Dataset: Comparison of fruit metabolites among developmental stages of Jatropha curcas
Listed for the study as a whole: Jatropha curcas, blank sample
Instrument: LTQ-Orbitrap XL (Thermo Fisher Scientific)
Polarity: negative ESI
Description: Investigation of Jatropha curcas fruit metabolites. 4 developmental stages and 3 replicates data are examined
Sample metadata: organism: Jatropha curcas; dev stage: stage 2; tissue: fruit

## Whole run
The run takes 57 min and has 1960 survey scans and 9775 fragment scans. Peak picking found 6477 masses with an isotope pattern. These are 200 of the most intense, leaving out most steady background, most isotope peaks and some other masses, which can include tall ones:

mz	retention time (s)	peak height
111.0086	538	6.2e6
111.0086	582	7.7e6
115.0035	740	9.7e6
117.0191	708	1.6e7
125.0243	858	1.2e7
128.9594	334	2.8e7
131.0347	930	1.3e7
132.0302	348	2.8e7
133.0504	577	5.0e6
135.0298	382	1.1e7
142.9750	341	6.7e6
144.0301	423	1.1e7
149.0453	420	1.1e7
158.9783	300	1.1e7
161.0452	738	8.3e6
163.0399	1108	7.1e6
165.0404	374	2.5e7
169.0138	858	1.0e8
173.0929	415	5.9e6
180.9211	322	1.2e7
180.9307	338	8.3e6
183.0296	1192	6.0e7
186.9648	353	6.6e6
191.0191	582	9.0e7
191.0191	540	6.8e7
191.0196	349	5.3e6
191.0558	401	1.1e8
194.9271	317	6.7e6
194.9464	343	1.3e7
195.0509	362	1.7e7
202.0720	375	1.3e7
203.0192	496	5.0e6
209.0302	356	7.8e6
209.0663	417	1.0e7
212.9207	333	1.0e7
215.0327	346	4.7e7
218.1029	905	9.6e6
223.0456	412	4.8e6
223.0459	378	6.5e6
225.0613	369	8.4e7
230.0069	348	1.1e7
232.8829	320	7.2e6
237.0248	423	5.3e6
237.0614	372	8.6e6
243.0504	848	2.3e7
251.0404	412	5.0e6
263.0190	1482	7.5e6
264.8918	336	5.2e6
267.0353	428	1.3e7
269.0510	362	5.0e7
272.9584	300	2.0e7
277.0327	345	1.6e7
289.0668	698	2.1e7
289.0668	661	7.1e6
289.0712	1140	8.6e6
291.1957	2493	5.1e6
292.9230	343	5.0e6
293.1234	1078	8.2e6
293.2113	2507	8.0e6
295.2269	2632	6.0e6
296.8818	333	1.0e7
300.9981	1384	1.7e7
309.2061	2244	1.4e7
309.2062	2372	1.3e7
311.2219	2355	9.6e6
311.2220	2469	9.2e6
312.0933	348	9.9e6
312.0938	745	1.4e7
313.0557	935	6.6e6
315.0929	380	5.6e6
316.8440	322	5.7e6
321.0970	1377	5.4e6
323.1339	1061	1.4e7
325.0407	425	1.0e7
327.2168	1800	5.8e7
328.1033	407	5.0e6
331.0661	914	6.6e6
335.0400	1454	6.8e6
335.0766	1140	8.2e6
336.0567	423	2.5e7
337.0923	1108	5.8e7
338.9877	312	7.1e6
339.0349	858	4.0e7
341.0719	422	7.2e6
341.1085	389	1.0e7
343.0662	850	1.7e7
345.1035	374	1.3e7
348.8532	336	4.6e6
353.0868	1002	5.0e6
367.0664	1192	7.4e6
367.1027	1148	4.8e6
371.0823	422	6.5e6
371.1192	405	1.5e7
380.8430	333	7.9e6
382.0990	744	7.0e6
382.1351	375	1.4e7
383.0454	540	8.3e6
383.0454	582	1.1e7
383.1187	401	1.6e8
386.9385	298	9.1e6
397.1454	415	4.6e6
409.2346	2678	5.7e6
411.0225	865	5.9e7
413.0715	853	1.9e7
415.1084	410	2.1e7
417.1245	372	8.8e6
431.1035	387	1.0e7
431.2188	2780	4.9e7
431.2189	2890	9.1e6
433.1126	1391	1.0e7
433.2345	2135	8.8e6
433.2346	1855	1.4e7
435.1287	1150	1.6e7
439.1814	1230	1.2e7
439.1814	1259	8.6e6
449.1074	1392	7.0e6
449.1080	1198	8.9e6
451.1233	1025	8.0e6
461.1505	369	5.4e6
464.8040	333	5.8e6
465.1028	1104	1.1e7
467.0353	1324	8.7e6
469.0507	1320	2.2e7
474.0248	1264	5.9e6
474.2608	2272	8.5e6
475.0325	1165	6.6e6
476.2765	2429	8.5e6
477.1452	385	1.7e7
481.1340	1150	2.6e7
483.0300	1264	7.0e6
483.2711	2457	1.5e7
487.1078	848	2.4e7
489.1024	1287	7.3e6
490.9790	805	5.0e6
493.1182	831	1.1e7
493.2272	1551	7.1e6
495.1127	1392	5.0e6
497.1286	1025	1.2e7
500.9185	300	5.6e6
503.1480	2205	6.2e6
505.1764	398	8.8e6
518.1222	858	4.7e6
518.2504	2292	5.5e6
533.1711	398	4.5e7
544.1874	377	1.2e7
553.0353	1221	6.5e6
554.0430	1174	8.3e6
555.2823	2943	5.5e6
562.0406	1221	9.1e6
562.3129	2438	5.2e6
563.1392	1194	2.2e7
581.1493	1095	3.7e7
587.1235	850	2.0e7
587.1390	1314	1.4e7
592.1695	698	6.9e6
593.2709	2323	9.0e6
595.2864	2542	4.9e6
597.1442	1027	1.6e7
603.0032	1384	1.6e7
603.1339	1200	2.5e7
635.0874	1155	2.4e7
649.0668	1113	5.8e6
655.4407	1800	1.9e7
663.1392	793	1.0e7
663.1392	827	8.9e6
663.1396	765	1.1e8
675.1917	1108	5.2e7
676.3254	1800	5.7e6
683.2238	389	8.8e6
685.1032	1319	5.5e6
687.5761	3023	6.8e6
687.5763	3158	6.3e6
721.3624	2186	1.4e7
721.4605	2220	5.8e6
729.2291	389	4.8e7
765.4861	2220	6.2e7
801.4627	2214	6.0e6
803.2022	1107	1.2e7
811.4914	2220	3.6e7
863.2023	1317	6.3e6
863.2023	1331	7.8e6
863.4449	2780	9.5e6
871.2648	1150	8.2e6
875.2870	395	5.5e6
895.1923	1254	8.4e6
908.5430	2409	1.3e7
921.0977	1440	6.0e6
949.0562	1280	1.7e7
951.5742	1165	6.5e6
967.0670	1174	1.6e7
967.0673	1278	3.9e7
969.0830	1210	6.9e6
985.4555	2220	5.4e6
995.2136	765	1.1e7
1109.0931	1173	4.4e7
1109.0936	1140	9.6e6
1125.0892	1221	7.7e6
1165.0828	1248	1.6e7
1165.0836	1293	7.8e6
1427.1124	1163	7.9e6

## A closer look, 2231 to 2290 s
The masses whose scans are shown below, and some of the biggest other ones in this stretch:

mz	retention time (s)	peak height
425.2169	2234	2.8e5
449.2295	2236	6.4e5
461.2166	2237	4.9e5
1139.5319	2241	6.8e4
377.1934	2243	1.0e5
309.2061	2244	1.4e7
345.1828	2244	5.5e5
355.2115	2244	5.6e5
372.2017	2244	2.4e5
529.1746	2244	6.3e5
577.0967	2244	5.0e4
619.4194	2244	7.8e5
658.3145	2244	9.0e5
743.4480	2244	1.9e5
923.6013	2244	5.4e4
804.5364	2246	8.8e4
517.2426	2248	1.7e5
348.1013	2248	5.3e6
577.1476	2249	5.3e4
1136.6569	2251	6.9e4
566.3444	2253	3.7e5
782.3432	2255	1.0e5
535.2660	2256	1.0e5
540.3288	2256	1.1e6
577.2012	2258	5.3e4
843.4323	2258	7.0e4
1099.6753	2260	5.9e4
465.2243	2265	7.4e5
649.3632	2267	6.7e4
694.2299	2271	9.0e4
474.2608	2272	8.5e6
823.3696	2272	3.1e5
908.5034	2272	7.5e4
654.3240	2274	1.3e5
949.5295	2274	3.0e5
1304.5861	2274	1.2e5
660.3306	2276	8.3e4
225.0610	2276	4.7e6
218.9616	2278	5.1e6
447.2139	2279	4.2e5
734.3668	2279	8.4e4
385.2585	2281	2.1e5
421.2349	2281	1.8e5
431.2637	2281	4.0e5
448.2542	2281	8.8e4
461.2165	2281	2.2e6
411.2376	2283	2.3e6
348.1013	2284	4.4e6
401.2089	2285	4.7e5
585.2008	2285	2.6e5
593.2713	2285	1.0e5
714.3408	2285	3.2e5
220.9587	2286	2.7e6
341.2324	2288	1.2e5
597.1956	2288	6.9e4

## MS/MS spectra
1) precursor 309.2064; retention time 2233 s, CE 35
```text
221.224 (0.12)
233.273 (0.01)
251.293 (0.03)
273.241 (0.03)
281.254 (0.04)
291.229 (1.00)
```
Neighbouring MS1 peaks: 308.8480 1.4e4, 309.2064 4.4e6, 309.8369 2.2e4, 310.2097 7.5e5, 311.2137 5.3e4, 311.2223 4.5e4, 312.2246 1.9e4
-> Best ion formula, uncertain: C18H29O4-. A better scan would help confirm this. Some main peaks are unassigned, so the spectrum may be mixed.

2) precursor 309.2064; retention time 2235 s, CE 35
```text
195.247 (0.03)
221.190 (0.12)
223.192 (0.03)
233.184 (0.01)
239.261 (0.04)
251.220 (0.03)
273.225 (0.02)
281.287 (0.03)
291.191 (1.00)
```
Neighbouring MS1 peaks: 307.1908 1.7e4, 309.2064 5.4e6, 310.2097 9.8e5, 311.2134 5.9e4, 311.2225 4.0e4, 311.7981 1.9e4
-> Best ion formula, uncertain: C18H29O4-. Some main peaks are unassigned, so the spectrum may be mixed.

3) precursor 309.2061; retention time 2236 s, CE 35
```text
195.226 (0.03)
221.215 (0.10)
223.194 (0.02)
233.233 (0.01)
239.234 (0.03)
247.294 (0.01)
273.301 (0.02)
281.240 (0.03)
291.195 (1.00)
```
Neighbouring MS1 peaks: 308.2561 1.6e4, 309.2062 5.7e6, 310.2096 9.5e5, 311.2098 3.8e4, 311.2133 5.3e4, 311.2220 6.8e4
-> Best ion formula, uncertain: C18H29O4-. A better scan would help confirm this.
Fragment ions: m/z 291.195 C18H27O3- (H2O lost)

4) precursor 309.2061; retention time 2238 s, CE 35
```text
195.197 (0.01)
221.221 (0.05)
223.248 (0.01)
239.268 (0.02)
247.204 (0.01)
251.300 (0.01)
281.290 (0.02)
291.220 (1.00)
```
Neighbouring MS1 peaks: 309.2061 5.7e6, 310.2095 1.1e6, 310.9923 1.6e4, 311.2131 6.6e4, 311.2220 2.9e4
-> Best ion formula, uncertain: C18H29O4-. A better scan would help confirm this. Some main peaks are unassigned, so the spectrum may be mixed.

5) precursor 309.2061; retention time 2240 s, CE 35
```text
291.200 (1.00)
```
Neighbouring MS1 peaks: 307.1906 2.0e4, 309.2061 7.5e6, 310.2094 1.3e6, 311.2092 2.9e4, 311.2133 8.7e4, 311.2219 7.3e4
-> Best ion formula, uncertain: C18H29O4-. A better scan would help confirm this.

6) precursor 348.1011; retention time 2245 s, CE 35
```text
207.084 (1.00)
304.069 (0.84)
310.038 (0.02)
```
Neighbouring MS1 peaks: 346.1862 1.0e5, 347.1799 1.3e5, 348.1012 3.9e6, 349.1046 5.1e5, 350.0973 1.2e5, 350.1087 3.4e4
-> Tentatively Ampicillin, CC1(C)SC2C(NC(=O)C(N)c3ccccc3)C(=O)N2C1C(=O)O or a related isomer (C16H19N3O4S, [M-H]-). A better scan would help confirm this.
Fragment ions: m/z 207.084 C12H15OS-

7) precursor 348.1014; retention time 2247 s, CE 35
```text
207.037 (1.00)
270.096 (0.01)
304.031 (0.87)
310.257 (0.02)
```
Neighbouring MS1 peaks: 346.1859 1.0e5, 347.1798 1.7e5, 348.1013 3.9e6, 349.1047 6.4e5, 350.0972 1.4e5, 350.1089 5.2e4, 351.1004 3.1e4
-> Tentatively Ampicillin, CC1(C)SC2C(NC(=O)C(N)c3ccccc3)C(=O)N2C1C(=O)O or a related isomer (C16H19N3O4S, [M-H]-). A better scan would help confirm this.

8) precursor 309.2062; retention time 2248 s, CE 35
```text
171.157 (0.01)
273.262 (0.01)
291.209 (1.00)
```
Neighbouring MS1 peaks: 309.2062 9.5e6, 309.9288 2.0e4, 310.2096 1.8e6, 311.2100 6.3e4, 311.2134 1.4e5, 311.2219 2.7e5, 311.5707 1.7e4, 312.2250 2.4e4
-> Best ion formula, uncertain: C18H29O4-. A better scan would help confirm this. Some main peaks are unassigned, so the spectrum may be mixed.

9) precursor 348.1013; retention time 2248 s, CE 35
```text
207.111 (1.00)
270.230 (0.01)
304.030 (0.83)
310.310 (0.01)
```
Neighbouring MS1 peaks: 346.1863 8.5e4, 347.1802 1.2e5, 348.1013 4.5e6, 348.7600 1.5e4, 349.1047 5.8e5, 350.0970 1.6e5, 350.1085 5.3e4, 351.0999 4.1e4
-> Best ion formula, uncertain: C16H18N3O4S-. A better scan would help confirm this. Some main peaks are unassigned, so the spectrum may be mixed.

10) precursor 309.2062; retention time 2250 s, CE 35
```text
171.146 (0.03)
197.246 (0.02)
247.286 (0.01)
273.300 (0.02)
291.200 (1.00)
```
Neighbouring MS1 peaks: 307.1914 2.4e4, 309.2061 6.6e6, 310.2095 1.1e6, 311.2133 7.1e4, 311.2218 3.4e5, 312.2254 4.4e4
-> Best ion formula, uncertain: C18H29O4-. A better scan would help confirm this.

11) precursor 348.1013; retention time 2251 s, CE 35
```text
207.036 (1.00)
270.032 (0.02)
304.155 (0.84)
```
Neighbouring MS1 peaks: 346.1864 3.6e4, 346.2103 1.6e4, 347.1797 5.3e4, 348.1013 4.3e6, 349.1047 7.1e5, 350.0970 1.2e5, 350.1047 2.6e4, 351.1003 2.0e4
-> Tentatively Ampicillin, CC1(C)SC2C(NC(=O)C(N)c3ccccc3)C(=O)N2C1C(=O)O or a related isomer (C16H19N3O4S, [M-H]-). A better scan would help confirm this.

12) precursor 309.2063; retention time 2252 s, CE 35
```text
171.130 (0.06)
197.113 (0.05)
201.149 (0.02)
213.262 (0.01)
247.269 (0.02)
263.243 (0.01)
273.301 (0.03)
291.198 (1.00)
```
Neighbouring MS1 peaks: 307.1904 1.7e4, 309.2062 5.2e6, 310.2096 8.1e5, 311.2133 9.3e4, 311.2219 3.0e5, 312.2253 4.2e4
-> Best ion formula, uncertain: C18H29O4-.
Fragment ions: m/z 291.198 C18H27O3- (H2O lost)

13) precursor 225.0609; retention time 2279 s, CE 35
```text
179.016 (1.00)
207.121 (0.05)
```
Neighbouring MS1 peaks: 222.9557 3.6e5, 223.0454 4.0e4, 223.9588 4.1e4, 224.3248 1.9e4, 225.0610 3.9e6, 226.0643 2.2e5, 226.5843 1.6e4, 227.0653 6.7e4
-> Best ion formula, uncertain: C7H13O8-. Some main peaks are unassigned, so the spectrum may be mixed.

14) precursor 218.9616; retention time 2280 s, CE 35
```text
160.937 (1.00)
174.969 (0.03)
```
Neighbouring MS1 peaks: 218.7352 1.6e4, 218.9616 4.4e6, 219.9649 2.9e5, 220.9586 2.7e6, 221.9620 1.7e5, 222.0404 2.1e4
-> Ion C8H5Cl2O3-, likely [M-H]- of C8H6Cl2O3; structure open. Some main peaks are unassigned, so the spectrum may be mixed.

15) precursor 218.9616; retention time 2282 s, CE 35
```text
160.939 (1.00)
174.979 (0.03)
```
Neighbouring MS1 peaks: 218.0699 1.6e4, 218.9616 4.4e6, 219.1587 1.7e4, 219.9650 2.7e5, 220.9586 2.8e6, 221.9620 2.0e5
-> Composition C8H5Cl2O3-; not identified further. A better scan would help confirm this. Some main peaks are unassigned, so the spectrum may be mixed.

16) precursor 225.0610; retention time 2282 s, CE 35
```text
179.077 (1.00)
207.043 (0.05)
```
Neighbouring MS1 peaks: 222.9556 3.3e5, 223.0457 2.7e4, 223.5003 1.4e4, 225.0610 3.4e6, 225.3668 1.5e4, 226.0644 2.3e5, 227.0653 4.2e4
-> Best ion formula, uncertain: C7H13O8-. A better scan would help confirm this. Some main peaks are unassigned, so the spectrum may be mixed.

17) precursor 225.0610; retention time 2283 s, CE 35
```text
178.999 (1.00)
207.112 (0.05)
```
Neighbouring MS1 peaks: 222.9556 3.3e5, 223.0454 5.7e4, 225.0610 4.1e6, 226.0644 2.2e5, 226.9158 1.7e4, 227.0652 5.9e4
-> Best ion formula, uncertain: C7H13O8-. A better scan would help confirm this. Some main peaks are unassigned, so the spectrum may be mixed.

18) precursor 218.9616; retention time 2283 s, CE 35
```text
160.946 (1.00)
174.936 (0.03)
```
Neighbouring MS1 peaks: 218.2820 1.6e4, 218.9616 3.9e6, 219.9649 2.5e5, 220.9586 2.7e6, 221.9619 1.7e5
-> Best ion formula, uncertain: C8H5Cl2O3-. A better scan would help confirm this. Some main peaks are unassigned, so the spectrum may be mixed.

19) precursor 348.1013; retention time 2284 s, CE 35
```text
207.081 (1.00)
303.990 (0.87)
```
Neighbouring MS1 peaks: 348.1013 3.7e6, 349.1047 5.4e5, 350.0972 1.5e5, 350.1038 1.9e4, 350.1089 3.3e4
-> Best ion formula, uncertain: C16H18N3O4S-. A better scan would help confirm this.

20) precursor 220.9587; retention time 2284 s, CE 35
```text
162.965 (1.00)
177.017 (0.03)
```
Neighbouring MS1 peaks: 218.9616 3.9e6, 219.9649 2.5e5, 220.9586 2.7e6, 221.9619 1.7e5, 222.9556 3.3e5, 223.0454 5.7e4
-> Composition C8H5Cl2O3-; not identified further. What was isolated is the M+2 isotope of that ion.

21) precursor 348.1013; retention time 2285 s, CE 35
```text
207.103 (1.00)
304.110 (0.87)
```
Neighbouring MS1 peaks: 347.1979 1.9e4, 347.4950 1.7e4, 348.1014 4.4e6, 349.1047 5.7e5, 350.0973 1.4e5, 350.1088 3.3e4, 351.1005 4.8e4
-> Tentatively Ampicillin, CC1(C)SC2C(NC(=O)C(N)c3ccccc3)C(=O)N2C1C(=O)O or a related isomer (C16H19N3O4S, [M-H]-). A better scan would help confirm this.
Fragment ions: m/z 304.110 C15H18N3O2S- (CO2 lost); m/z 207.103 C12H15O3-

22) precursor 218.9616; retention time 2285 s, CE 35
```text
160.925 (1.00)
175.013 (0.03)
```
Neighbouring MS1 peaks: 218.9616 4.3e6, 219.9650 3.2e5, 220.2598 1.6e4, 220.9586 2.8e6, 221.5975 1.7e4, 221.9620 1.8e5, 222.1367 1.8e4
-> Best ion formula, uncertain: C8H5Cl2O3-. Some main peaks are unassigned, so the spectrum may be mixed.

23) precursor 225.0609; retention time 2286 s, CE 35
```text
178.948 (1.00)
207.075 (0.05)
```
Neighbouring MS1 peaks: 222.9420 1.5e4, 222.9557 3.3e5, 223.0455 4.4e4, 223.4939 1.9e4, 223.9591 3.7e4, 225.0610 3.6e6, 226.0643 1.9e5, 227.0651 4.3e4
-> Best ion formula, uncertain: C7H13O8-. A better scan would help confirm this. Some main peaks are unassigned, so the spectrum may be mixed.

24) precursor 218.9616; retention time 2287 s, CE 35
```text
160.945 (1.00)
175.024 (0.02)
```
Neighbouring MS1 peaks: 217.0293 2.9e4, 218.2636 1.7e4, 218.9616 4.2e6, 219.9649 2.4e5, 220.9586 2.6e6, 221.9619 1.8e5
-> Best ion formula, uncertain: C8H5Cl2O3-. Some main peaks are unassigned, so the spectrum may be mixed.

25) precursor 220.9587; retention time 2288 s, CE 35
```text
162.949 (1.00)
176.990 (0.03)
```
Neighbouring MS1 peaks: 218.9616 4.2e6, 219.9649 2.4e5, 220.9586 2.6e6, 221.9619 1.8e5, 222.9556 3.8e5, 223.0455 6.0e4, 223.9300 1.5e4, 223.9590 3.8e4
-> Composition C8H5Cl2O3-; not identified further. What was isolated is the M+2 isotope of that ion.

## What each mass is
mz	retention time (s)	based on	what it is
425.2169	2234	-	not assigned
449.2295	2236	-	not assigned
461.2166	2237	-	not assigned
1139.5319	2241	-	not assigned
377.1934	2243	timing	probably [M-H+HCOONa]- of the molecule that gives 309.2061 (tentatively C18H30O4)
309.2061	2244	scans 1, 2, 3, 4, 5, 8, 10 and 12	tentatively C18H29O4- (the spectrum may be mixed), which with 355.2115, 345.1828, 372.2017, 377.1934 and 619.4194 fits [M-H]- of C18H30O4
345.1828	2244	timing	probably [M+Cl]- of the molecule that gives 309.2061 (tentatively C18H30O4)
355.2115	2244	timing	probably [M+HCOO]- of the molecule that gives 309.2061 (tentatively C18H30O4)
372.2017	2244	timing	probably [M+NO3]- of the molecule that gives 309.2061 (tentatively C18H30O4)
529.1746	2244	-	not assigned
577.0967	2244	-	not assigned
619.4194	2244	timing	probably [2M-H]- of the molecule that gives 309.2061 (tentatively C18H30O4)
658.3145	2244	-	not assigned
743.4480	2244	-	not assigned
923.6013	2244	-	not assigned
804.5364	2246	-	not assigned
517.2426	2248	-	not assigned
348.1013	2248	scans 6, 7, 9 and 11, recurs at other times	tentatively Ampicillin or an isomer, C16H19N3O4S [M-H]- (perhaps background, or a peak's tail)
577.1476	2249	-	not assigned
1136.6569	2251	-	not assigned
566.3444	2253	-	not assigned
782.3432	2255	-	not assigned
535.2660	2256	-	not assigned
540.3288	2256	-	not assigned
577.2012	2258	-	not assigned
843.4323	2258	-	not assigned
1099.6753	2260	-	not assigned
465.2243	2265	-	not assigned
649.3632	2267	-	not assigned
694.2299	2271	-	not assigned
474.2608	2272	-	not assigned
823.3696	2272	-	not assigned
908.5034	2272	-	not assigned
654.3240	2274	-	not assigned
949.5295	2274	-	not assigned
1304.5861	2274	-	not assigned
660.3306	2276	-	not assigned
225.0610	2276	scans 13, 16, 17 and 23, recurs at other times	tentatively C7H13O8- (the spectrum may be mixed) (perhaps background, or a peak's tail)
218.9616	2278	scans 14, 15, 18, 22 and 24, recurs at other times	probably C8H6Cl2O3 [M-H]- (the spectrum may be mixed) (perhaps background, or a peak's tail)
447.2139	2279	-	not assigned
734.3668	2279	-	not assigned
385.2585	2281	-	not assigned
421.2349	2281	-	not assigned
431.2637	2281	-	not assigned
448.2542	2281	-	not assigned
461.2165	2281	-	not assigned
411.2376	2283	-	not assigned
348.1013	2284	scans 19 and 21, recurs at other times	tentatively Ampicillin or an isomer, C16H19N3O4S [M-H]- (perhaps background, or a peak's tail)
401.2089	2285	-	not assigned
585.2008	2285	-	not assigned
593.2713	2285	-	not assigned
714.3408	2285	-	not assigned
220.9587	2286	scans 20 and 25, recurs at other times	perhaps an isotope peak of C8H5Cl2O3- (perhaps background, or a peak's tail)
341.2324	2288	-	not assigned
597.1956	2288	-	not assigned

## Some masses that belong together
- At 2244 s, 6 masses probably come from one molecule, C18H30O4: 309.2061 [M-H]-, 355.2115 [M+HCOO]-, 345.1828 [M+Cl]-, 372.2017 [M+NO3]-, 377.1934 [M-H+HCOONa]- and 619.4194 [2M-H]-.